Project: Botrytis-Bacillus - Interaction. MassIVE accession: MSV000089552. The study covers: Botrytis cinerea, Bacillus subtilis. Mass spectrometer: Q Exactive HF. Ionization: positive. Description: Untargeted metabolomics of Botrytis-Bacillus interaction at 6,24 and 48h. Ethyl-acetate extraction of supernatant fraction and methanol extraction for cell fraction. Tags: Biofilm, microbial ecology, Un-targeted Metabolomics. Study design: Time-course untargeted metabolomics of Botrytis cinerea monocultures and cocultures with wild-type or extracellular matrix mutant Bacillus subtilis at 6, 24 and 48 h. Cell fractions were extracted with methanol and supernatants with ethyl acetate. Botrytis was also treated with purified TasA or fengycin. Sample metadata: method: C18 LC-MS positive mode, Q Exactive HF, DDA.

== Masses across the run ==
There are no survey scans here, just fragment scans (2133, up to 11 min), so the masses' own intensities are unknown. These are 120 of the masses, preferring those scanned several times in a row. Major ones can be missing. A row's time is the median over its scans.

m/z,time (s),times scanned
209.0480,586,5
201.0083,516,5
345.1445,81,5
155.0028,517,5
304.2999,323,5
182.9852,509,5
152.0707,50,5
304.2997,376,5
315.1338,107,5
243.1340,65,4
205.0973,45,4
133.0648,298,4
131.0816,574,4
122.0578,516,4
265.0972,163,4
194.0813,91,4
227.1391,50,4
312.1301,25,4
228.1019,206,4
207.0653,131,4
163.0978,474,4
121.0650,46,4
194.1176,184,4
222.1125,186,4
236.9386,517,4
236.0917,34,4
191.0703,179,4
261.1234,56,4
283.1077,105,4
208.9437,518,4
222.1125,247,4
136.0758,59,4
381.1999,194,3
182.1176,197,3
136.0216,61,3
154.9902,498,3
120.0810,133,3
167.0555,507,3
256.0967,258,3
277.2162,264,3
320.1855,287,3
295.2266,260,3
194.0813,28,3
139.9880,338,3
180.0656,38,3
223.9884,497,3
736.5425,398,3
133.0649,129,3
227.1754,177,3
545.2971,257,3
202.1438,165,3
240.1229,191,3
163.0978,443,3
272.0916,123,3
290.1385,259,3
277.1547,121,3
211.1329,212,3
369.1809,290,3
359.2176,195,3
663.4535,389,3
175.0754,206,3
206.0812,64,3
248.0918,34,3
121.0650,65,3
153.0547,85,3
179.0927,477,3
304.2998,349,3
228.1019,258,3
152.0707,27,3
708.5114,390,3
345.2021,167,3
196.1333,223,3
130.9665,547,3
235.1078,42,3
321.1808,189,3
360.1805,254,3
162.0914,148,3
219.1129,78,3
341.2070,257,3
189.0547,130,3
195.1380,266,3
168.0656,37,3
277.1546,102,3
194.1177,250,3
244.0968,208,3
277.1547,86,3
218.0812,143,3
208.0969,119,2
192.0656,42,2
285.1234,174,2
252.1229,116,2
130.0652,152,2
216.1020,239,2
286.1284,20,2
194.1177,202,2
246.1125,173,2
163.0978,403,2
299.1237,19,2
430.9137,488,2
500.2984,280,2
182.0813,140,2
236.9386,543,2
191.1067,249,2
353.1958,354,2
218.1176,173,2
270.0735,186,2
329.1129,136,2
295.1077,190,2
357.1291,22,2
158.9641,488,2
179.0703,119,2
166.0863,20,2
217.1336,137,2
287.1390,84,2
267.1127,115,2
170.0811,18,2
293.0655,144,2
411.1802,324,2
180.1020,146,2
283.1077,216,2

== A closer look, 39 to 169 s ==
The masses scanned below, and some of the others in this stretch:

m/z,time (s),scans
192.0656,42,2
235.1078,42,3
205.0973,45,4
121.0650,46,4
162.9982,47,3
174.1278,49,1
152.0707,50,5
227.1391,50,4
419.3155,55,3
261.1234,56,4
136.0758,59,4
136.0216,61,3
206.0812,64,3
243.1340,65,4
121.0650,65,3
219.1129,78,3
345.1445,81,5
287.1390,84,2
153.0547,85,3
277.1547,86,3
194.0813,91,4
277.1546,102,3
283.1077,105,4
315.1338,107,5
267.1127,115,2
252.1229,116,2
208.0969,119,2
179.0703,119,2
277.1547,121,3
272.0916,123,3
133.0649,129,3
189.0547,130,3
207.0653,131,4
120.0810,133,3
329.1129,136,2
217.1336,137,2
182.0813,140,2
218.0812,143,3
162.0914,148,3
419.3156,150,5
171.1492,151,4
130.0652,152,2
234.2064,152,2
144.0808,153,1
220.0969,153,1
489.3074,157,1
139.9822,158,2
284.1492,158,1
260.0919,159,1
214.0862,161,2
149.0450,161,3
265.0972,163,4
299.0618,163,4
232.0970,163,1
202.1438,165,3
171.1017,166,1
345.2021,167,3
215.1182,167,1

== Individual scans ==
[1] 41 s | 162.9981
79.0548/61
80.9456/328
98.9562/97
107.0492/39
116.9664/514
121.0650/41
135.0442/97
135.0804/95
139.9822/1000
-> Reads as inorganic or metal-containing ion.

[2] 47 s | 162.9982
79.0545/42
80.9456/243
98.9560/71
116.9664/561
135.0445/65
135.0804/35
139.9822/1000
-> Reads as inorganic or metal-containing ion.

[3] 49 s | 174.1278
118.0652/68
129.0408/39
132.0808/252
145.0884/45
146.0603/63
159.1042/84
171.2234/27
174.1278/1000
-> [M+H]+ of C12H15N, probably 2,2,4-Trimethyl-1,2-dihydroquinoline, CC1=CC(C)(C)Nc2ccccc21.
Possible structures for C12H15N [M+H]+ (probability):
2,2,4-Trimethyl-1,2-dihydroquinoline, CC1=CC(C)(C)Nc2ccccc21: 74%
none of these: 26%
Peak assignments:
174.1278 precursor
159.1042 C11H13N+•
145.0884 C10H11N+•
132.0808 C9H10N+ loss of C3H6
118.0652 C8H8N+ loss of C4H8

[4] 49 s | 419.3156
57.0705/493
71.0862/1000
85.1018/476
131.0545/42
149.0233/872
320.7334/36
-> Likely formula C26H42O4 ([M+H]+, ion C26H43O4+). Likely class: Benzene and substituted derivatives.
Peak assignments:
149.0233 C8H5O3+
85.1018 C6H13+
71.0862 C5H11+
57.0705 C4H9+

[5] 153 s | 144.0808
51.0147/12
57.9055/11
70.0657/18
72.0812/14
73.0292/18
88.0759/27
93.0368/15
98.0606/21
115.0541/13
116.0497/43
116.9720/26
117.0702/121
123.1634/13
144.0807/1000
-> The ion is C10H10N+.
Peak assignments:
144.0807 precursor
117.0702 C9H9+ loss of HCN
116.0497 C8H6N+ loss of C2H4
115.0541 C9H7+ loss of CH3N

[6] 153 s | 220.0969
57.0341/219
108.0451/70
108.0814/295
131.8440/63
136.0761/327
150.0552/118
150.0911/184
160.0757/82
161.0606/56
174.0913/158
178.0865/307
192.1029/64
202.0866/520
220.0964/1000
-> The ion is C12H14NO3+.
Peak assignments:
220.0964 precursor
202.0866 C12H12NO2+ loss of H2O
192.1029 C11H14NO2+ loss of CO
178.0865 C10H12NO2+ loss of C2H2O
174.0913 C11H12NO+ loss of CH2O2
161.0606 C10H9O2+ loss of C2H5NO
160.0757 C10H10NO+ loss of C2H4O2
150.0911 C9H12NO+ loss of C3H2O2
150.0552 C8H8NO2+ loss of C4H6O
136.0761 C8H10NO+ loss of C4H4O2
108.0814 C7H10N+
108.0451 C6H6NO+
57.0341 C3H5O+

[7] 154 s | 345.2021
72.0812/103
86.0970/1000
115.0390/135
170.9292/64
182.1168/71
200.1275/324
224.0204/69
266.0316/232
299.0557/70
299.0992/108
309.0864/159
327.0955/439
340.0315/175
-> Ion formula probably C16H29N2O6+.

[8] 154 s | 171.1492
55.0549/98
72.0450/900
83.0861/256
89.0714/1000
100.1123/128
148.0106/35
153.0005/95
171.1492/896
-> Likely formula C9H18N2O ([M+H]+, ion C9H19N2O+).
Possible structures for C9H18N2O [M+H]+ (probability):
3-Cyclohexyl-1,1-dimethylurea, CN(C)C(=O)NC1CCCCC1: 28%
none of these: 72%
Peak assignments:
171.1492 precursor
100.1123 C6H14N+ loss of C3H5NO
89.0714 C3H9N2O+ loss of C6H10
83.0861 C6H11+ loss of C3H8N2O
72.0450 C3H6NO+ loss of C6H13N
55.0549 C4H7+

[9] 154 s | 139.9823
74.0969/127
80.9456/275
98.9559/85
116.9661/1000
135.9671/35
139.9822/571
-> Reads as inorganic or metal-containing ion.

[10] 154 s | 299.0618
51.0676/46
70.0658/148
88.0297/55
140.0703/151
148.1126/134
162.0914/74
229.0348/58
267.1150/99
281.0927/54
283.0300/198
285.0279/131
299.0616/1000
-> Unassigned.

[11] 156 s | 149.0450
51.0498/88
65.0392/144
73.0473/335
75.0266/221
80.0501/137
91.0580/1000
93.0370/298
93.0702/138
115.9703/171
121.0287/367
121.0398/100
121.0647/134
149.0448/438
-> Low-mass fragments fit 80.0501 C5H6N+.

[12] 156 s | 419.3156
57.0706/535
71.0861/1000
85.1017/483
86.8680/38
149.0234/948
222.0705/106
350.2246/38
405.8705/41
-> Likely formula C26H42O4 ([M+H]+, ion C26H43O4+).
Peak assignments:
149.0234 C8H5O3+
85.1017 C6H13+
71.0861 C5H11+
57.0706 C4H9+

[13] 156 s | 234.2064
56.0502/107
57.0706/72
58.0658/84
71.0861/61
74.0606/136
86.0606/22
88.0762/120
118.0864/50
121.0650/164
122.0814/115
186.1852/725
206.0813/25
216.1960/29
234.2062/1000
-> The ion is C12H28NO3+.
Peak assignments:
234.2062 precursor
216.1960 C12H26NO2+ loss of H2O
186.1852 C11H24NO+ loss of CH4O2
122.0814 C4H12NO3+
118.0864 C5H12NO2+
88.0762 C4H10NO+
74.0606 C3H8NO+
71.0861 C5H11+
58.0658 C3H8N+
57.0706 C4H9+
56.0502 C3H6N+

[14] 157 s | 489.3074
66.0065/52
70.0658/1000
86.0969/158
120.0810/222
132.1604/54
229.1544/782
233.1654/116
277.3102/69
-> Likely formula C26H40N4O5 ([M+H]+, ion C26H41N4O5+). Likely class: Polypeptides.
Peak assignments:
233.1654 C14H21N2O+
229.1544 C11H21N2O3+
120.0810 C8H10N+
86.0969 C5H12N+
70.0658 C4H8N+

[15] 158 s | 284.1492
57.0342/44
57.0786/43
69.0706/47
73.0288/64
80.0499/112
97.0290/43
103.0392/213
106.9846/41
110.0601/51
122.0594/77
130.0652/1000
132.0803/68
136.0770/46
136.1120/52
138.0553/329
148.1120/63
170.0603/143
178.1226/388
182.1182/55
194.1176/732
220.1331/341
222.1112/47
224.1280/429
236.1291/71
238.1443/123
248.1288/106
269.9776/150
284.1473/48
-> The ion is C14H22NO5+. Likely class: Carboxylic acids and derivatives.
Peak assignments:
284.1473 precursor
248.1288 C14H18NO3+ loss of 2 H2O
238.1443 C13H20NO3+ loss of CH2O2
236.1291 C13H18NO3+ loss of CH4O2
224.1280 C12H18NO3+ loss of C2H4O2
220.1331 C13H18NO2+ loss of CH2O2 + H2O
194.1176 C11H16NO2+ loss of C3H6O3
182.1182 C10H16NO2+
178.1226 C11H16NO+
170.0603 C11H8NO+
148.1120 C10H14N+
138.0553 C7H8NO2+
136.1120 C9H14N+
132.0803 C9H10N+
130.0652 C9H8N+
122.0594 C7H8NO+
110.0601 C6H8NO+
103.0392 C4H7O3+
97.0290 C5H5O2+
80.0499 C5H6N+
73.0288 C3H5O2+
69.0706 C5H9+
57.0342 C3H5O+

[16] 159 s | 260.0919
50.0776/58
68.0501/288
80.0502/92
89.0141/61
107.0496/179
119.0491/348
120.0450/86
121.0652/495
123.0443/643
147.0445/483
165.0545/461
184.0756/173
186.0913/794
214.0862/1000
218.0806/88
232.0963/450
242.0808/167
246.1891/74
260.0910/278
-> Likely formula C14H13NO4 ([M+H]+, ion C14H14NO4+).
Possible structures for C14H13NO4 [M+H]+ (probability):
O=Cc1cccn1C(Cc1ccc(O)cc1)C(=O)O (in silico): 19%
none of these: 81%
Peak assignments:
260.0910 precursor
242.0808 C14H12NO3+ loss of H2O
214.0862 C13H12NO2+ loss of CH2O2
186.0913 C12H12NO+ loss of C2H2O3
184.0756 C12H10NO+ loss of C2H4O3
165.0545 C9H9O3+ loss of C5H5NO
147.0445 C9H7O2+
123.0443 C7H7O2+
121.0652 C8H9O+
120.0450 C7H6NO+
119.0491 C8H7O+
107.0496 C7H7O+
80.0502 C5H6N+
68.0501 C4H6N+

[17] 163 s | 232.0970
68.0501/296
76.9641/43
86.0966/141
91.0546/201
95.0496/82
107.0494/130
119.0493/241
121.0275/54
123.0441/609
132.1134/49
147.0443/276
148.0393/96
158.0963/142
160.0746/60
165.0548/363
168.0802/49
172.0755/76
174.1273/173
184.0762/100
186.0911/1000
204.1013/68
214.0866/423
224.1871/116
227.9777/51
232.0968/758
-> Likely formula C13H13NO3 ([M+H]+, ion C13H14NO3+).
Possible structures for C13H13NO3 [M+H]+ (probability):
3-(4-hydroxyphenyl)-2-pyrrol-1-ylpropanoic acid, O=C(O)C(Cc1ccc(O)cc1)n1cccc1: 46%
none of these: 54%
Peak assignments:
232.0968 precursor
214.0866 C13H12NO2+ loss of H2O
204.1013 C12H14NO2+ loss of CO
186.0911 C12H12NO+ loss of CH2O2
184.0762 C12H10NO+ loss of CH4O2
172.0755 C11H10NO+ loss of C2H4O2
168.0802 C12H10N+ loss of CH2O2 + H2O
165.0548 C9H9O3+ loss of C4H5N
158.0963 C11H12N+ loss of C2H2O3
148.0393 C8H6NO2+ loss of C5H8O
147.0443 C9H7O2+ loss of C4H7NO
123.0441 C7H7O2+
119.0493 C8H7O+
107.0494 C7H7O+
95.0496 C6H7O+
91.0546 C7H7+
68.0501 C4H6N+

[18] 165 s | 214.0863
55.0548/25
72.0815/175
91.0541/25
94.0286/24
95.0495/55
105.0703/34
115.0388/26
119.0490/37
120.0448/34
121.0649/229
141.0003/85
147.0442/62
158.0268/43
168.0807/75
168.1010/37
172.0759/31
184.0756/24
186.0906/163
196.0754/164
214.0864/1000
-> Elutes with scan 17, and the two masses fit one molecule, C13H13NO3, as [M+H]+ there and [M+H-H2O]+ here. That would make the ion C13H12NO2+.
Peak assignments:
214.0864 precursor
196.0754 C13H10NO+ loss of H2O
184.0756 C12H10NO+ loss of CH2O
172.0759 C11H10NO+ loss of C2H2O
168.0807 C12H10N+ loss of CH2O2
147.0442 C9H7O2+ loss of C4H5N
121.0649 C8H9O+ loss of C5H3NO
120.0448 C7H6NO+ loss of C6H6O
119.0490 C8H7O+ loss of C5H5NO
105.0703 C8H9+
95.0495 C6H7O+
94.0286 C5H4NO+
91.0541 C7H7+
55.0548 C4H7+

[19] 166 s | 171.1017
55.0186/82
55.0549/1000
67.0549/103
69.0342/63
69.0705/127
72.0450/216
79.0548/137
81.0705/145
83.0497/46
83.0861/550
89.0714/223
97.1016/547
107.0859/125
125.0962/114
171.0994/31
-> The ion is C9H15O3+. Likely class: Lactones.
Peak assignments:
125.0962 C8H13O+ loss of CH2O2
107.0859 C8H11+ loss of CH2O2 + H2O
97.1016 C7H13+ loss of C2H2O3
83.0861 C6H11+ loss of C3H4O3
83.0497 C5H7O+ loss of C4H8O2
81.0705 C6H9+ loss of C3H6O3
79.0548 C6H7+ loss of C3H8O3
69.0705 C5H9+
69.0342 C4H5O+
67.0549 C5H7+
55.0549 C4H7+
55.0186 C3H3O+

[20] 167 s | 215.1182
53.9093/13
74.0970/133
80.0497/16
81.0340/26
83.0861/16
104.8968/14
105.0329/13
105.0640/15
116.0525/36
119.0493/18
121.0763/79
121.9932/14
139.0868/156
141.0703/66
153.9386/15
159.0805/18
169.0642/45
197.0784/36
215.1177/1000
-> Likely formula C13H14N2O ([M+H]+, ion C13H15N2O+).
Possible structures for C13H14N2O [M+H]+ (probability):
4-[(5,6-dimethylpyrazin-2-yl)methyl]phenol, Cc1ncc(Cc2ccc(O)cc2)nc1C: 11%
Cc1cnc(C)c(Cc2ccc(O)cc2)n1 (in silico): 5%
none of these: 84%
Peak assignments:
215.1177 precursor
169.0642 C12H9O+ loss of CH6N2
159.0805 C11H11O+ loss of C2H4N2
141.0703 C11H9+ loss of C2H6N2O
139.0868 C7H11N2O+ loss of C6H4
121.0763 C7H9N2+ loss of C6H6O
119.0493 C8H7O+ loss of C5H8N2
105.0329 C7H5O+
83.0861 C6H11+
81.0340 C5H5O+
80.0497 C5H6N+

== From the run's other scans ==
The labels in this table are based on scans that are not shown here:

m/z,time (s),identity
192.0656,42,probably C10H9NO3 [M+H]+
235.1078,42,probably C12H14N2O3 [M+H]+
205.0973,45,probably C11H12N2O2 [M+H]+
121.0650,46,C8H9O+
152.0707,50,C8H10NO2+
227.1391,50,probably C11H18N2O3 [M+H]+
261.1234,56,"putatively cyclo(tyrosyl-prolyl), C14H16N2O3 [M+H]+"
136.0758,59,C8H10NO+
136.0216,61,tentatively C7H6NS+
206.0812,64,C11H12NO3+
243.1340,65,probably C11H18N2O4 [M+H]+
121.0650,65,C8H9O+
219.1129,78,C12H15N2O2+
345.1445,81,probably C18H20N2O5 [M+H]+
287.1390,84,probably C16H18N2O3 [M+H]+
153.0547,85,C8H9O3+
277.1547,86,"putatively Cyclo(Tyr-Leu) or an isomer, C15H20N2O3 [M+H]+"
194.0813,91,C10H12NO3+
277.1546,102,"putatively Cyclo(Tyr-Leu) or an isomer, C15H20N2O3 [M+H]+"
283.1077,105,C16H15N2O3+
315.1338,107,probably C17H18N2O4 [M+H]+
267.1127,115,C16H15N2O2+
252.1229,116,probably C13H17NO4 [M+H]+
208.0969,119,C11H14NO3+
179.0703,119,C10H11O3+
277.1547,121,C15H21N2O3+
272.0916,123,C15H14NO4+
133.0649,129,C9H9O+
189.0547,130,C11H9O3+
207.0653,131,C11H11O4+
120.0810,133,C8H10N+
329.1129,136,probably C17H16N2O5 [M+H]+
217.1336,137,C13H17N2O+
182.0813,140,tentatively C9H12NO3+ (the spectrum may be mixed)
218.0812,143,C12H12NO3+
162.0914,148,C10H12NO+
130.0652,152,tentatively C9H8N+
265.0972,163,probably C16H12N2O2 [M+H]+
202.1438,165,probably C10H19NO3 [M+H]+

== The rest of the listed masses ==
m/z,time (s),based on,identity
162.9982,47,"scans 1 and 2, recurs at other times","probably an inorganic or metal-containing ion (perhaps background, or a peak's tail)"
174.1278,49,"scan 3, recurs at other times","likely 2,2,4-Trimethyl-1,2-dihydroquinoline, C12H15N [M+H]+, usually a lab contaminant (perhaps background, or a peak's tail)"
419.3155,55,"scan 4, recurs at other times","probably C26H42O4 [M+H]+ (perhaps background, or a peak's tail)"
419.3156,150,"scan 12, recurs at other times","probably C26H42O4 [M+H]+ (perhaps background, or a peak's tail)"
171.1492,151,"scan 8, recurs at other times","probably C9H18N2O [M+H]+ (perhaps background, or a peak's tail)"
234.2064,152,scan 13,C12H28NO3+
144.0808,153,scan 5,C10H10N+
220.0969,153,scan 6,C12H14NO3+
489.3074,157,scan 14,probably C26H40N4O5 [M+H]+
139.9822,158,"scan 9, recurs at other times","probably an inorganic or metal-containing ion (perhaps background, or a peak's tail)"
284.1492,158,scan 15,C14H22NO5+
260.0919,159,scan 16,probably C14H13NO4 [M+H]+
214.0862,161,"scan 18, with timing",probably [M+H-H2O]+ of the molecule that gives 232.0970 (C13H13NO3)
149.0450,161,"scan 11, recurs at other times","unassigned (perhaps background, or a peak's tail)"
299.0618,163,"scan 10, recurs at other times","unassigned (perhaps background, or a peak's tail)"
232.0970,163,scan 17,probably C13H13NO3 [M+H]+
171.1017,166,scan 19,C9H15O3+
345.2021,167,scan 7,tentatively C16H29N2O6+
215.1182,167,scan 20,probably C13H14N2O [M+H]+

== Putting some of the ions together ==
- At 163 s, 2 masses probably come from one molecule, C13H13NO3: 232.0970 [M+H]+ and 214.0862 [M+H-H2O]+.